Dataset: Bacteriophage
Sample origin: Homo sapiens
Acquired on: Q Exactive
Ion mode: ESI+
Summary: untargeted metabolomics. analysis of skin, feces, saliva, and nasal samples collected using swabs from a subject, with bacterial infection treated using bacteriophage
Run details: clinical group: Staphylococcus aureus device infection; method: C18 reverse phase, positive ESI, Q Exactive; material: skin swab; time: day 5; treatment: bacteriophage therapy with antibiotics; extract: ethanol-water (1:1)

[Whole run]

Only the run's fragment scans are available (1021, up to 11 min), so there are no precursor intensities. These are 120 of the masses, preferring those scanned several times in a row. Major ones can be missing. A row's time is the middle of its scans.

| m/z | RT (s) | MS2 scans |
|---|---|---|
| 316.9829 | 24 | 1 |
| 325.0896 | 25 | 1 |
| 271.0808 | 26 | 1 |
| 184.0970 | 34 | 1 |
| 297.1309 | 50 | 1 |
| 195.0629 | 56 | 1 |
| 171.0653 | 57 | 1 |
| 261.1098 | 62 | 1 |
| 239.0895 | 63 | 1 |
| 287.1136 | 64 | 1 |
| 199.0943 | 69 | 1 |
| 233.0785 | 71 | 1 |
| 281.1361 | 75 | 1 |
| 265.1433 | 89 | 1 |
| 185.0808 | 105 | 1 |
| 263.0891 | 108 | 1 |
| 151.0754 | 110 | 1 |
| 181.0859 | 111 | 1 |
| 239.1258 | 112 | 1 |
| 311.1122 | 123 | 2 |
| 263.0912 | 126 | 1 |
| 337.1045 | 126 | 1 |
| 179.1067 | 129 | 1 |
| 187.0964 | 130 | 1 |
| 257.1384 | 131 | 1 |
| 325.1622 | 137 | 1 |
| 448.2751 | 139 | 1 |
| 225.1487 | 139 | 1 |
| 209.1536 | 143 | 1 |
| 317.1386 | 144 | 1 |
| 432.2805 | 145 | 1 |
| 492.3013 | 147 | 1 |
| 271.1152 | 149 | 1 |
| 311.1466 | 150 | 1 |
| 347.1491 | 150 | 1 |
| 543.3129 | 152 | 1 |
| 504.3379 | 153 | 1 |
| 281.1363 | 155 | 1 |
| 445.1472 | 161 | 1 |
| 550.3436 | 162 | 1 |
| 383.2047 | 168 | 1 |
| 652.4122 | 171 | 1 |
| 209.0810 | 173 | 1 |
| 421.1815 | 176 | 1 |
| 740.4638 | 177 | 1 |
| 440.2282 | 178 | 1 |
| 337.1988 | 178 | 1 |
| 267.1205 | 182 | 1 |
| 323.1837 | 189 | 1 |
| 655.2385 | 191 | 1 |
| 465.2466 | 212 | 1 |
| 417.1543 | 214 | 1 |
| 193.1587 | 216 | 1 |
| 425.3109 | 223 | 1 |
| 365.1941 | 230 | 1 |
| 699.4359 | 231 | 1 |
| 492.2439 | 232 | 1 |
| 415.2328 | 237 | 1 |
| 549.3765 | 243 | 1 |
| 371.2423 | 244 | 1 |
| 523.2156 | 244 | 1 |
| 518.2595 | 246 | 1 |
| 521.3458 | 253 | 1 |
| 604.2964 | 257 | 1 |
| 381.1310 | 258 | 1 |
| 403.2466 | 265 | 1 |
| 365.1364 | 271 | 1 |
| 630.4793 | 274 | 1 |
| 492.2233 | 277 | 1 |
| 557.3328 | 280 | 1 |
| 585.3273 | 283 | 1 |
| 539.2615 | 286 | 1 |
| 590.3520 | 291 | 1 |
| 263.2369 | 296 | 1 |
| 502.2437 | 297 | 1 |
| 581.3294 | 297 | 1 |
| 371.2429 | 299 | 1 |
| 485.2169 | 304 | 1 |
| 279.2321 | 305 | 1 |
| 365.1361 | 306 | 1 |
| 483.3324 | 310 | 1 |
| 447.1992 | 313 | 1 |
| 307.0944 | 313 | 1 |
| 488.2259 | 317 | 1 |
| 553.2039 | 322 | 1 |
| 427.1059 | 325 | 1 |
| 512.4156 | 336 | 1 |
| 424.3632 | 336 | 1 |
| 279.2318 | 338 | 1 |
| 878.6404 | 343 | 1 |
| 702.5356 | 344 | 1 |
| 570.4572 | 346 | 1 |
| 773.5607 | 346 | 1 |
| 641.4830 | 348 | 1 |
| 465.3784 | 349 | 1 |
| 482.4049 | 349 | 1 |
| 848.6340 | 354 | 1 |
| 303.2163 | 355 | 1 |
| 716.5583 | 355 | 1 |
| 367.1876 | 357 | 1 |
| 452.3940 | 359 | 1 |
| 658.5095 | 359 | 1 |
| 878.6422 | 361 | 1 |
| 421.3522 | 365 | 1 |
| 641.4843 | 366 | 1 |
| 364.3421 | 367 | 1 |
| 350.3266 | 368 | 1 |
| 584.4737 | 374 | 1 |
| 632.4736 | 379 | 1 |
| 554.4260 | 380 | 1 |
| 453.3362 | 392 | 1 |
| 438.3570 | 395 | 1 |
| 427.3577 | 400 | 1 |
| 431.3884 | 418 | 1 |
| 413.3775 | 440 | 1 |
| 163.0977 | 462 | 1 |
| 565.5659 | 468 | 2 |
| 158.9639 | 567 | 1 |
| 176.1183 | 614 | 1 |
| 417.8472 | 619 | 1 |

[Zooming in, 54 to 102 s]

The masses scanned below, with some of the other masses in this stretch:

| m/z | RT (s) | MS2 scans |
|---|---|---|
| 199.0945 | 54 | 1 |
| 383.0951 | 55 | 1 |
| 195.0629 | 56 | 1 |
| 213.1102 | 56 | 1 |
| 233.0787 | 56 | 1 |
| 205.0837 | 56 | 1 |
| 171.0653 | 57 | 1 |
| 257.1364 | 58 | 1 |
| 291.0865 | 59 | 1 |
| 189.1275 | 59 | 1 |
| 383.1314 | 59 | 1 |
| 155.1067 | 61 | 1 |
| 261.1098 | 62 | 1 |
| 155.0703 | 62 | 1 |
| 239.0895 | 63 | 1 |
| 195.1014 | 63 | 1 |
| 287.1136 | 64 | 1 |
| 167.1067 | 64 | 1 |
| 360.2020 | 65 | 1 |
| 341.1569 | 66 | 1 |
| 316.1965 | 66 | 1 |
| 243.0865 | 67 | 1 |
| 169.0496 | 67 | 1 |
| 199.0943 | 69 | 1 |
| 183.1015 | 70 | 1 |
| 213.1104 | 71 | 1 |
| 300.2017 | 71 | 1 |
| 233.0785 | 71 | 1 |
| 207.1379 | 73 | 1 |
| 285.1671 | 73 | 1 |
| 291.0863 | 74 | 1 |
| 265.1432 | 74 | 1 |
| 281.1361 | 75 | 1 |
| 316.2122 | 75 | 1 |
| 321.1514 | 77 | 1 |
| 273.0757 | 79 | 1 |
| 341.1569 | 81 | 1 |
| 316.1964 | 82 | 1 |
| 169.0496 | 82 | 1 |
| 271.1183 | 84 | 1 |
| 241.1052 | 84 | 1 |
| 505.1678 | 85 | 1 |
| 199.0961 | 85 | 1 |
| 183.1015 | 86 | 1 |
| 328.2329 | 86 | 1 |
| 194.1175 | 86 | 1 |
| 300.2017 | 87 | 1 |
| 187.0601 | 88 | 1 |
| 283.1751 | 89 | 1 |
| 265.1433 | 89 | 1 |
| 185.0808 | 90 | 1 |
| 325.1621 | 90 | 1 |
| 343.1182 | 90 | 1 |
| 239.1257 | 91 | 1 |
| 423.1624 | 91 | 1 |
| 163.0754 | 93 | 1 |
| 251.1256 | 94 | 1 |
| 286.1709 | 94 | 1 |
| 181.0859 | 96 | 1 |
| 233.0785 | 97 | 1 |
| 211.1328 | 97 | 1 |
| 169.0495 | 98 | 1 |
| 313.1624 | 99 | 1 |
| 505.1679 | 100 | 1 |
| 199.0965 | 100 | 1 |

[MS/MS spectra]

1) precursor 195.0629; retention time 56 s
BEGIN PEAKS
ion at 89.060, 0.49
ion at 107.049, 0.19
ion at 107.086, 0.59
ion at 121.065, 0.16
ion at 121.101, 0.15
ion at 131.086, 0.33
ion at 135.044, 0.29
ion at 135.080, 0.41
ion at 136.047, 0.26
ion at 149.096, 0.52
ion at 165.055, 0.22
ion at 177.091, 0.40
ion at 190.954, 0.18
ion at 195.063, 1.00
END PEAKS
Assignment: Assigned ions: 135.044 C8H7O2+, 121.065 C8H9O+, 107.049 C7H7O+, 89.060 C4H9O2+. Tentative composition C8H12NaO4+.

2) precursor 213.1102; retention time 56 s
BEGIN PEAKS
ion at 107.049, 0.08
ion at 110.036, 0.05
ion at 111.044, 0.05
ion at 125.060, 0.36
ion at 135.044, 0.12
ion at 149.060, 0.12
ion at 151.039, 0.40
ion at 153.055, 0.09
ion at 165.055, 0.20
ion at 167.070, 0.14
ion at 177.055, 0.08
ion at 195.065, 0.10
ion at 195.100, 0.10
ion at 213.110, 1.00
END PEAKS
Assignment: Tentative composition C9H18NaO4+. The call may need more than this one scan.

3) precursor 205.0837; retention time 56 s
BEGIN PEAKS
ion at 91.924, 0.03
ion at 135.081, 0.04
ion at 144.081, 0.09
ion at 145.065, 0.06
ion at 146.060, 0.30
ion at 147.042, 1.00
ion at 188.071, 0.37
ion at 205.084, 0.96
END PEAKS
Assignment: Tentative composition C10H14NaO3+. This scan alone may not settle the call. Estimated probability 0.71.
Structure candidates for C10H14O3 [M+Na]+, most likely first: 2,2,6-trimethyl-7,7a-dihydro-3aH-1,3-benzodioxol-4-one, CC1=CC(=O)C2OC(C)(C)OC2C1: 0.06; 2,2-dimethyl-4,4a,8,8a-tetrahydro-1,3-benzodioxin-5-one, CC1(C)OCC2C(=O)C=CCC2O1: 0.04; 5-[(4S)-2,2-dimethyl-1,3-dioxolan-4-yl]penta-2,4-dienal, CC1(C)OCC(C=CC=CC=O)O1: 0.04; 2,2,3a-trimethyl-4,7a-dihydro-1,3-benzodioxol-5-one, CC1(C)OC2C=CC(=O)CC2(C)O1: 0.03; other: 0.83

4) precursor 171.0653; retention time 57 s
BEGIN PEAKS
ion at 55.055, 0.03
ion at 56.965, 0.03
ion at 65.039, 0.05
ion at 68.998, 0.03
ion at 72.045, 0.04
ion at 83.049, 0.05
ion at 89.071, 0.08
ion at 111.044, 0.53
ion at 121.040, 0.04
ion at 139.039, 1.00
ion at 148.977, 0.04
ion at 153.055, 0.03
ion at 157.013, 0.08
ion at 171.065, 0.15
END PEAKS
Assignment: Assigned product ions: 139.039 C7H7O3+, 111.044 C6H7O2+, 83.049 C5H7O+, 65.039 C5H5+. C8H11O4+; most likely C8H10O4 as [M+H]+. No structure assigned. Estimated probability 0.90.

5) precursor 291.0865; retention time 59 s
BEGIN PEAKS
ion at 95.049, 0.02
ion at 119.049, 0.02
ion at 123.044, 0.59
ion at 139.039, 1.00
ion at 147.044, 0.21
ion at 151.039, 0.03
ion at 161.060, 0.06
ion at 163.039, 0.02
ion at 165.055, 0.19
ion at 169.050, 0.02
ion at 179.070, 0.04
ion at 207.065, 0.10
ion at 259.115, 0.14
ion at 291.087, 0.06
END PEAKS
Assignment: Assigned ions: 165.055 C9H9O3+, 147.044 C9H7O2+, 139.039 C7H7O3+, 123.044 C7H7O2+. epicatechin, C15H14O6, [M+H]+, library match (level 2). SMILES Oc1cc(O)c2c(c1)OC(c1ccc(O)c(O)c1)C(O)C2 The isomer 3`,4,4`,5,7-Pentahydroxyflavan (Oc1cc(O)c2c(c1)OC(c1ccc(O)c(O)c1)CC2O) fits about as well. Class: Flavonoids.

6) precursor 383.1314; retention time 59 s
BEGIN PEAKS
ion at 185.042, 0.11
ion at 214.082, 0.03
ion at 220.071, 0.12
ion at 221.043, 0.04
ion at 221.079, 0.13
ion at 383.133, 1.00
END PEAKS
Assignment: Fragments: 221.079 C10H14NaO4+, 221.043 C9H10NaO5+, 185.042 C6H10NaO5+. C16H24NaO9+; most likely C16H24O9 as [M+Na]+. No structure assigned. Estimated probability 0.77.

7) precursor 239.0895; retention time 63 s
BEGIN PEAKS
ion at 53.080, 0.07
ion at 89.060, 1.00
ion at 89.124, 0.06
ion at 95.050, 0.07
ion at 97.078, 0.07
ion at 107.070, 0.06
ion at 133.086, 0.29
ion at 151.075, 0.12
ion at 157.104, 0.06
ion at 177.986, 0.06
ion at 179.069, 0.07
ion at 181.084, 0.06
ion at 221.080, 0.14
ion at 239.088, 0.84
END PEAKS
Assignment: C10H16NaO5+; most likely C10H16O5 as [M+Na]+. No structure assigned. This scan alone may not settle the call. Estimated probability 0.84.

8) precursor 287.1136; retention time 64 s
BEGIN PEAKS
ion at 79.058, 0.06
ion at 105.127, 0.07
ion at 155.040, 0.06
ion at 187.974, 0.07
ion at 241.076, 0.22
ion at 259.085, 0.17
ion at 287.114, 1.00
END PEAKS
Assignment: Tentative composition C14H15N4O3+.

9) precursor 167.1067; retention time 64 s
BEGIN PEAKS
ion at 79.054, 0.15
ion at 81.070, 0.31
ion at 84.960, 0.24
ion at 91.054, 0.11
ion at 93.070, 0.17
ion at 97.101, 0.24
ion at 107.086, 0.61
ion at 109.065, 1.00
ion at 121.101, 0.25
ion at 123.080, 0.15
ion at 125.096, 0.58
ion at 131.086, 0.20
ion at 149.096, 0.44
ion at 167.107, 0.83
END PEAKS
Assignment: Fragment formulas: 149.096 C10H13O+, 125.096 C8H13O+, 109.065 C7H9O+, 107.086 C8H11+. Composition C10H15O2+; not identified further. Estimated probability 1.00.

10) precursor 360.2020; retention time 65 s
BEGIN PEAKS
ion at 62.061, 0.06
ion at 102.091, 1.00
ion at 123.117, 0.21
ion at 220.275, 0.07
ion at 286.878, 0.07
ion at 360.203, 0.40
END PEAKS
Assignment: Assigned product ions: 123.117 C9H15+, 102.091 C5H12NO+, 62.061 C2H8NO+. C17H30NO7+; most likely C17H29NO7 as [M+H]+. No structure assigned. Estimated probability 0.90.
Structure candidates for C17H29NO7 [M+H]+, most likely first: CC1(C)CC(OC(=O)CC(CC(=O)O)C(=O)O)CC(C)(C)N1CCO (in silico): 0.13; other: 0.87

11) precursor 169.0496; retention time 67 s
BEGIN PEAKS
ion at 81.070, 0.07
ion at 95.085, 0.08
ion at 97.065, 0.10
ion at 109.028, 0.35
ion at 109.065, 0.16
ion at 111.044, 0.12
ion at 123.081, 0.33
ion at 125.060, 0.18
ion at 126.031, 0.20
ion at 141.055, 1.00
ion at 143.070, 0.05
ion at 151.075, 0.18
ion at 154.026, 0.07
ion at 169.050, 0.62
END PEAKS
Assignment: Assigned product ions: 141.055 C7H9O3+, 125.060 C7H9O2+, 109.028 C6H5O2+. C8H9O4+; most likely C8H8O4 as [M+H]+. No structure assigned. Estimated probability 0.96.
Structure candidates for C8H8O4 [M+H]+, most likely first: 2,6-Dimethoxyquinone, COC1=CC(=O)C=C(OC)C1=O: 0.18; 2,5-Dimethoxy-1,4-benzoquinone, COC1=CC(=O)C(OC)=CC1=O: 0.14; 4,5-dimethoxycyclohexa-3,5-diene-1,2-dione, COC1=CC(=O)C(=O)C=C1OC: 0.05; 3,5-dimethoxycyclohexa-3,5-diene-1,2-dione, COC1=CC(=O)C(=O)C(OC)=C1: 0.04; other: 0.59

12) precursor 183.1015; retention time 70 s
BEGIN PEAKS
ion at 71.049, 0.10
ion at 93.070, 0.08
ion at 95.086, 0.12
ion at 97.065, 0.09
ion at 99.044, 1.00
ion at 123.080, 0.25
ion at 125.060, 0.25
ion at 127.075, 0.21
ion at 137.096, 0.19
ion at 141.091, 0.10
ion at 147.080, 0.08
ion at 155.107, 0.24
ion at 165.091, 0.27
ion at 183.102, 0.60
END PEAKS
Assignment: Fragment formulas: 165.091 C10H13O2+, 155.107 C9H15O2+, 127.075 C7H11O2+, 125.060 C7H9O2+, 123.080 C8H11O+, 99.044 C5H7O2+. C10H15O3+; most likely C10H14O3 as [M+H]+. No structure assigned. Estimated probability 0.82.

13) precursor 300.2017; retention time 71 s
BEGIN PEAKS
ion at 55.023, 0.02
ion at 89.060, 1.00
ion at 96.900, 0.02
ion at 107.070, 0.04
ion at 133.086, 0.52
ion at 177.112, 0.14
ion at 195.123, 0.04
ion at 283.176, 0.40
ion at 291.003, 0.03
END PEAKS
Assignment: Fragment formulas: 283.176 C12H27O7+, 133.086 C6H13O3+, 89.060 C4H9O2+. C12H26O7, seen as [M+NH4]+; assigned to Hexaethylene glycol, OCCOCCOCCOCCOCCOCCO. Estimated probability 0.94. Class: Organooxygen compounds.
Structure candidates for C12H26O7 [M+NH4]+, most likely first: Hexaethylene glycol, OCCOCCOCCOCCOCCOCCO: 0.94; other: 0.06

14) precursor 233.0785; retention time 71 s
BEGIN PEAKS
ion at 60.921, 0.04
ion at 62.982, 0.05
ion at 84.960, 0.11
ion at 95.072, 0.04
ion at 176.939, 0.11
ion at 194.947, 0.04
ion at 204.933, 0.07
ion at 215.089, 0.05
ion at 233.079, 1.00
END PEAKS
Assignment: Reads as inorganic or metal-containing ion. This scan alone may not settle the call. Estimated probability 0.78.

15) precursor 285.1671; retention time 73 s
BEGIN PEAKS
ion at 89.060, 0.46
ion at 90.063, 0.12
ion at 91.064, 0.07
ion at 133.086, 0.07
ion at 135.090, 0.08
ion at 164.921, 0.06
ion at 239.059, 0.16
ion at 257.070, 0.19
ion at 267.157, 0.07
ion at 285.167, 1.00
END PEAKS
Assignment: Assigned ions: 267.157 C13H24NaO4+, 89.060 C4H9O2+. Tentative composition C13H26NaO5+.

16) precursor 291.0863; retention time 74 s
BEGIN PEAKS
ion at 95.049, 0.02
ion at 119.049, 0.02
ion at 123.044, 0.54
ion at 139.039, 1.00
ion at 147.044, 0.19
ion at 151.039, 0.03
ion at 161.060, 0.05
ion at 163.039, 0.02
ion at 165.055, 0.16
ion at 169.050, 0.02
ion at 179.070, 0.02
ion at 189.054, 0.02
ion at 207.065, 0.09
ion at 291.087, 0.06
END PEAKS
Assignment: Assigned ions: 165.055 C9H9O3+, 147.044 C9H7O2+, 139.039 C7H7O3+, 123.044 C7H7O2+. Putatively epicatechin (C15H14O6, [M+H]+): Oc1ccc(C2Oc3cc(O)cc(O)c3CC2O)cc1O Could also be 3`,4,4`,5,7-Pentahydroxyflavan (Oc1cc(O)c2c(c1)OC(c1ccc(O)c(O)c1)CC2O). Class: Phenylpropanoids and polyketides / Flavonoids.

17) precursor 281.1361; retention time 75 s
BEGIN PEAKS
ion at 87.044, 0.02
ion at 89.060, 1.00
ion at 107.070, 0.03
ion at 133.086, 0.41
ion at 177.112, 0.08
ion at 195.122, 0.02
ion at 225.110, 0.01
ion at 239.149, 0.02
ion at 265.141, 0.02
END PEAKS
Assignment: Tentative composition C13H22NaO5+. Another ion of the same compound would help confirm this. Estimated probability 0.73.

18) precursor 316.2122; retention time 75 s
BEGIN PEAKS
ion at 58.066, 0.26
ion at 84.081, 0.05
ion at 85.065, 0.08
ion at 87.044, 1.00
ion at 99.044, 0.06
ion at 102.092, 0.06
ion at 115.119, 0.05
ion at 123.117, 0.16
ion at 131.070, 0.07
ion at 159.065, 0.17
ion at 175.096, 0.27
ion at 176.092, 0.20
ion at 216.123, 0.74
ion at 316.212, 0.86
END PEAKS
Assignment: Fragments: 216.123 C10H18NO4+, 87.044 C4H7O2+. C16H30NO5+; most likely C16H29NO5 as [M+H]+. No structure assigned. Estimated probability 0.89.
Structure candidates for C16H29NO5 [M+H]+, most likely first: COC(=O)CCC(=O)OCCN1C(C)(C)CC(O)CC1(C)C: 0.49; C=C(CC(=O)OC)OOCCN1C(C)(C)CC(O)CC1(C)C: 0.06; COC(=O)CCC(=O)OCCN1C(C)(C)CCC(O)C1(C)C: 0.03; other: 0.42

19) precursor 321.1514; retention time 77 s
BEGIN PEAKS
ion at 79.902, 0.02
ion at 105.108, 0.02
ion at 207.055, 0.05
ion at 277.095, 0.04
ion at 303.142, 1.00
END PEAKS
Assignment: Ranked ion formulas (unconfirmed): C18H25O3S+ 0.09. Mass differences fit H2O to 303.142.

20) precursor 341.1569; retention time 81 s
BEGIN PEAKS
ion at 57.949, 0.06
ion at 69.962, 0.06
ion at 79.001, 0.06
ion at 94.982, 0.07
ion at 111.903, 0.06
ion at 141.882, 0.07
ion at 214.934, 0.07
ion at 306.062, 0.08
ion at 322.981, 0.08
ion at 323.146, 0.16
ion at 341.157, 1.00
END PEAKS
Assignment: Tentative composition C15H26NaO7+. This scan alone may not settle the call.

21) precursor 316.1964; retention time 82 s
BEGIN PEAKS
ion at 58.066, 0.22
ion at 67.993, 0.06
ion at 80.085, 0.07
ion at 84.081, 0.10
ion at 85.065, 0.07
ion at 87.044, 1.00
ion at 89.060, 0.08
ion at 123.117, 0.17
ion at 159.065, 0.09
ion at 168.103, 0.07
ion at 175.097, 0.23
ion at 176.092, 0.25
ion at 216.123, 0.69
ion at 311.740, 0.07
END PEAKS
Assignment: Tentative composition C12H30NO8+. Another ion of the same compound would help confirm this. Estimated probability 0.54.

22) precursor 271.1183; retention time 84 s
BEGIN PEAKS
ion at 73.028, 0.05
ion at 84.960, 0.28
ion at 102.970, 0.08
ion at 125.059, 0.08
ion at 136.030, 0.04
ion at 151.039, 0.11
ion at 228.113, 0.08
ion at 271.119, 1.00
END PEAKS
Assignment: Mass differences fit HNCO to 228.113. Small ions: 73.028 C3H5O2+.

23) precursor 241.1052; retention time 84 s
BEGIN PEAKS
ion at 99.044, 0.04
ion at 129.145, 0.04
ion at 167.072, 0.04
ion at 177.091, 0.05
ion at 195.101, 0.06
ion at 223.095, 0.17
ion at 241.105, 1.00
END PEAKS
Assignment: Tentative composition C10H18NaO5+. This scan alone may not settle the call. Estimated probability 0.68.

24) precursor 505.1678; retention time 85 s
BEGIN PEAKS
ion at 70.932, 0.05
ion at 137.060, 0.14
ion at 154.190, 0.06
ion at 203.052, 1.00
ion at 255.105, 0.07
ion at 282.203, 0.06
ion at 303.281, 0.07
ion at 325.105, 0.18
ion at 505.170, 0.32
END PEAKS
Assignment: Assigned ions: 325.105 C17H18NaO5+, 203.052 C6H12NaO6+, 137.060 C8H9O2+. [M+Na]+ of C23H30O11; a weak lead is Hovetrichoside A, COc1cc(C(CO)C(OC2OC(CO)C(O)C(O)C2O)c2ccc(O)c(OC)c2)ccc1O or something close to it. Estimated probability 0.59.

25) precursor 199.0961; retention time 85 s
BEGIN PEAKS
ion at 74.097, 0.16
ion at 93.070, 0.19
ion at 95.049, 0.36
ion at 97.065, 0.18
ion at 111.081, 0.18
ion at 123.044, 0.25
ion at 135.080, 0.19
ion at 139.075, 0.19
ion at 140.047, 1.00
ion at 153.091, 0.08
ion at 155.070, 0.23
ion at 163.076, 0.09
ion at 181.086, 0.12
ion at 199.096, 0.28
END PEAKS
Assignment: Assigned product ions: 155.070 C8H11O3+, 139.075 C8H11O2+, 135.080 C9H11O+, 123.044 C7H7O2+, 95.049 C6H7O+, 93.070 C7H9+. Formula only (level 4): C10H14O4, [M+H]+.

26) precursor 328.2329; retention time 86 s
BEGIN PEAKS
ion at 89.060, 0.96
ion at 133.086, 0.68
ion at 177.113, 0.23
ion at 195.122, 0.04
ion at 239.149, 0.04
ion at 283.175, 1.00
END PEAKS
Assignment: Assigned ions: 283.175 C12H27O7+, 133.086 C6H13O3+, 89.060 C4H9O2+. [M+NH4]+ of C14H30O7; best candidate, uncertain: CCOCCOCCOCCOCCOCCOCCO. Estimated probability 0.63. Class: Organooxygen compounds.
Structure candidates for C14H30O7 [M+NH4]+, most likely first: CCOCCOCCOCCOCCOCCOCCO: 0.63; other: 0.37

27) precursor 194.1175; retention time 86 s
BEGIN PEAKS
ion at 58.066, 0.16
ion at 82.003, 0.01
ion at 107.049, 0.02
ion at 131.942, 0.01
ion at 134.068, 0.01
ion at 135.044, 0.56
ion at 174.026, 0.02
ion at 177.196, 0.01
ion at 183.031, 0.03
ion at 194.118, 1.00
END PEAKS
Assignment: Peaks explained: 135.044 C8H7O2+, 107.049 C7H7O+, 58.066 C3H8N+. C11H16NO2+; most likely C11H16NO2 as [M]+. No structure assigned. Estimated probability 0.88.
Structure candidates for C11H16NO2 [M]+, most likely first: (4-carboxyphenyl)methyl-trimethylazanium, C[N+](C)(C)Cc1ccc(C(=O)O)cc1: 0.51; (3-carboxyphenyl)methyl-trimethylazanium, C[N+](C)(C)Cc1cccc(C(=O)O)c1: 0.06; other: 0.43

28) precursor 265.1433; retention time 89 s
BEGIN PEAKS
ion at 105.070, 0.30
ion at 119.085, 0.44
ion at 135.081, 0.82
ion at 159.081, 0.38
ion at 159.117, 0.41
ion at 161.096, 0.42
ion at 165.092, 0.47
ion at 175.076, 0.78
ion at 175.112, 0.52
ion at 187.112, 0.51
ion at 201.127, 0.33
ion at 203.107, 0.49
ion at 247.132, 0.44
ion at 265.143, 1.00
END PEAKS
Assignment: Peaks explained: 203.107 C13H15O2+, 187.112 C13H15O+, 175.112 C12H15O+, 175.076 C11H11O2+, 165.092 C10H13O2+, 135.081 C9H11O+. Composition C15H21O4+; not identified further. Estimated probability 1.00.

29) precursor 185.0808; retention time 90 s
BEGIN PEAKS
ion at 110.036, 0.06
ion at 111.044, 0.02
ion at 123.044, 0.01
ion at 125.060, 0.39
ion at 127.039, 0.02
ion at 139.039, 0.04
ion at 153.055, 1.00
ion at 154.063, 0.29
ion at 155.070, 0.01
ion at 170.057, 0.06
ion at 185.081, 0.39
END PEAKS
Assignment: The precursor loses CH4O (methanol) to 153.055, C3H6O2 (methyl acetate or propionic acid) to 111.044. [M+H]+, C9H12O4, COc1cc(O)cc(OC)c1OC, 3,4,5-Trimethoxyphenol [level 2]. Class: Benzenoids / Phenols.

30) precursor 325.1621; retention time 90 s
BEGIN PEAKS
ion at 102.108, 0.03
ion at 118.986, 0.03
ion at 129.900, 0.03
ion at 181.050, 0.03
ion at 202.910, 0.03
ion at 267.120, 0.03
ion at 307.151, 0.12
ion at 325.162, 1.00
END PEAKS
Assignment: C15H26NaO6+; most likely C15H26O6 as [M+Na]+. No structure assigned. This scan alone may not settle the call. Estimated probability 0.87.

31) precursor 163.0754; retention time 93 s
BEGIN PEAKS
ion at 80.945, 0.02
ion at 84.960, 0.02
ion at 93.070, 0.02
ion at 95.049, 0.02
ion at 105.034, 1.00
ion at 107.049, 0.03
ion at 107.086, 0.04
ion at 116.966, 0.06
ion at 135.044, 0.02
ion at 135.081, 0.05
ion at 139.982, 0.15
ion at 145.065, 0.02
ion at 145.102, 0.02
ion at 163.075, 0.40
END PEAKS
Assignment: Peaks explained: 135.081 C9H11O+, 105.034 C7H5O+. Composition C10H11O2+; not identified further. Estimated probability 1.00.

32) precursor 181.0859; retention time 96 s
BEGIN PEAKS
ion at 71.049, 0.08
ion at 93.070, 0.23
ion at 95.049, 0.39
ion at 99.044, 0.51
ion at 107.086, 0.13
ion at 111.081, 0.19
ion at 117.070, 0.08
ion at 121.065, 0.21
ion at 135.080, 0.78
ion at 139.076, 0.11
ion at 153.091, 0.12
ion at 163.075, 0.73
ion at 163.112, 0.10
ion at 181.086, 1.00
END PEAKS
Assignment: Assigned ions: 163.075 C10H11O2+, 135.080 C9H11O+, 121.065 C8H9O+, 99.044 C5H7O2+, 95.049 C6H7O+, 93.070 C7H9+. Composition C10H13O3+; not identified further. Estimated probability 1.00.

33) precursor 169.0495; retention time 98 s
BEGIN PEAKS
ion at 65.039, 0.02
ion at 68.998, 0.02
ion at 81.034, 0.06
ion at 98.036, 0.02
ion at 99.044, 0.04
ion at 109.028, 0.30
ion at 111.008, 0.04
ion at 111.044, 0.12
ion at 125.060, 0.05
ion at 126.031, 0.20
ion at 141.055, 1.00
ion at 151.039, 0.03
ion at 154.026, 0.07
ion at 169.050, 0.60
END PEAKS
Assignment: Fragment formulas: 141.055 C7H9O3+, 111.044 C6H7O2+, 109.028 C6H5O2+, 81.034 C5H5O+. Composition C8H9O4+; not identified further. Estimated probability 1.00.

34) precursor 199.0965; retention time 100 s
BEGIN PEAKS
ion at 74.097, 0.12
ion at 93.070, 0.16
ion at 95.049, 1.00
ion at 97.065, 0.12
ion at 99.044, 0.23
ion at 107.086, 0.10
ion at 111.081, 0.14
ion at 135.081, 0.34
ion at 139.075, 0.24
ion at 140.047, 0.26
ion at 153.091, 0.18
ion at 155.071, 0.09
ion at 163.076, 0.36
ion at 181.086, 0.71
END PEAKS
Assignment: Peaks explained: 181.086 C10H13O3+, 95.049 C6H7O+. C10H15O4+; most likely C10H14O4 as [M+H]+. No structure assigned. Estimated probability 0.83.

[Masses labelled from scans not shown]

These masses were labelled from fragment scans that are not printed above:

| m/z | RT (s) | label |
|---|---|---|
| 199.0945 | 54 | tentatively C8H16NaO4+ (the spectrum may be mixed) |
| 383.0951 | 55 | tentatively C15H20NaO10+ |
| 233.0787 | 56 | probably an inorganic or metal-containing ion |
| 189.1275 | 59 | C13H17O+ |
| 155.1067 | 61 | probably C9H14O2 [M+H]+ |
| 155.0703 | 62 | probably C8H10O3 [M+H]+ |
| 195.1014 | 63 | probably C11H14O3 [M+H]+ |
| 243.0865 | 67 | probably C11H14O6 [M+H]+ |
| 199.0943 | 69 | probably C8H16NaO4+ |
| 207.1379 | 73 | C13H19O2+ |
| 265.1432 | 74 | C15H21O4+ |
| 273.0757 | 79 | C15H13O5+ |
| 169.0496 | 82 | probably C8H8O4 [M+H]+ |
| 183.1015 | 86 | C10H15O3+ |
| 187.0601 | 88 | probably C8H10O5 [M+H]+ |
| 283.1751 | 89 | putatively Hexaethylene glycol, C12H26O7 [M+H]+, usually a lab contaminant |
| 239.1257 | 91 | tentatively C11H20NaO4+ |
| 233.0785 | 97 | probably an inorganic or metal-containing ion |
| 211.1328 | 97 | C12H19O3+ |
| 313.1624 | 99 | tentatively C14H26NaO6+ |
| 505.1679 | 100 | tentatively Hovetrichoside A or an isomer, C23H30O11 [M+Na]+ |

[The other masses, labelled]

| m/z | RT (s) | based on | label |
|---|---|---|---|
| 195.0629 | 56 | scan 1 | tentatively C8H12NaO4+ |
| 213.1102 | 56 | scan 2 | tentatively C9H18NaO4+ |
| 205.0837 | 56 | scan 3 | tentatively C10H14NaO3+ |
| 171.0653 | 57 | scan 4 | probably C8H10O4 [M+H]+ |
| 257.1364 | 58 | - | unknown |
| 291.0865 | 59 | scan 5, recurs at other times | putatively epicatechin or an isomer, C15H14O6 [M+H]+ (perhaps background, or a peak's tail) |
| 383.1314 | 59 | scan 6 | probably C16H24O9 [M+Na]+ |
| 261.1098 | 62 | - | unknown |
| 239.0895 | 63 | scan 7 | probably C10H16O5 [M+Na]+ |
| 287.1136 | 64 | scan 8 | tentatively C14H15N4O3+ |
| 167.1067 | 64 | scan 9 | C10H15O2+ |
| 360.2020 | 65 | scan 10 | probably C17H29NO7 [M+H]+ |
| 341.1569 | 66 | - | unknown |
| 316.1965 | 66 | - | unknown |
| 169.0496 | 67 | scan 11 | probably C8H8O4 [M+H]+ |
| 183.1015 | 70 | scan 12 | probably C10H14O3 [M+H]+ |
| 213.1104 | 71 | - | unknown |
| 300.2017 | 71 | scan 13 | Hexaethylene glycol, C12H26O7 [M+NH4]+, usually a lab contaminant |
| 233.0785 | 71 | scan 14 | probably an inorganic or metal-containing ion |
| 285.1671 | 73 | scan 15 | tentatively C13H26NaO5+ |
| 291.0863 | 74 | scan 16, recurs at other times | putatively epicatechin or an isomer, C15H14O6 [M+H]+ (perhaps background, or a peak's tail) |
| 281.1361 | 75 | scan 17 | tentatively C13H22NaO5+ |
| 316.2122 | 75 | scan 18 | probably C16H29NO5 [M+H]+ |
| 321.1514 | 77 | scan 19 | unknown |
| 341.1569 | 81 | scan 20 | tentatively C15H26NaO7+ |
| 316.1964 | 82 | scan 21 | tentatively C12H30NO8+ |
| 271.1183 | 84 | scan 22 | unknown |
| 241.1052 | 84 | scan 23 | tentatively C10H18NaO5+ |
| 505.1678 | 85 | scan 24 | tentatively Hovetrichoside A or an isomer, C23H30O11 [M+Na]+ |
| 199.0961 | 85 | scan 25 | probably C10H14O4 [M+H]+ |
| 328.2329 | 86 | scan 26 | tentatively CCOCCOCCOCCOCCOCCOCCO, C14H30O7 [M+NH4]+, usually a lab contaminant |
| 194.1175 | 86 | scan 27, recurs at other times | probably C11H16NO2 [M]+ (perhaps background, or a peak's tail) |
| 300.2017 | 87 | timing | probably [M+NH4]+ of the molecule that gives 283.1751 (putatively Hexaethylene glycol), usually a lab contaminant |
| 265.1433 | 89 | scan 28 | C15H21O4+ |
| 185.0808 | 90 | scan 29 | putatively 3,4,5-Trimethoxyphenol, C9H12O4 [M+H]+ |
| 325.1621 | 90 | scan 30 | probably C15H26O6 [M+Na]+ |
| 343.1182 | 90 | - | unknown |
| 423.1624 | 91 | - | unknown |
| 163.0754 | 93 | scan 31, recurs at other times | C10H11O2+ (perhaps background, or a peak's tail) |
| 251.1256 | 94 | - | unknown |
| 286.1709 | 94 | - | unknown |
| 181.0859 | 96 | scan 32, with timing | probably [M+H-H2O]+ of the molecule that gives 199.0965 (C10H14O4) |
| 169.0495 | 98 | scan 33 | C8H9O4+ |
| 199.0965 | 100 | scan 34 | probably C10H14O4 [M+H]+ |

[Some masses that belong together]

- At 89 s, 2 masses probably come from one molecule, putatively Hexaethylene glycol (C12H26O7), usually a lab contaminant: 283.1751 [M+H]+ and 300.2017 [M+NH4]+.
- At 100 s, 2 masses probably come from one molecule, C10H14O4: 199.0965 [M+H]+ and 181.0859 [M+H-H2O]+.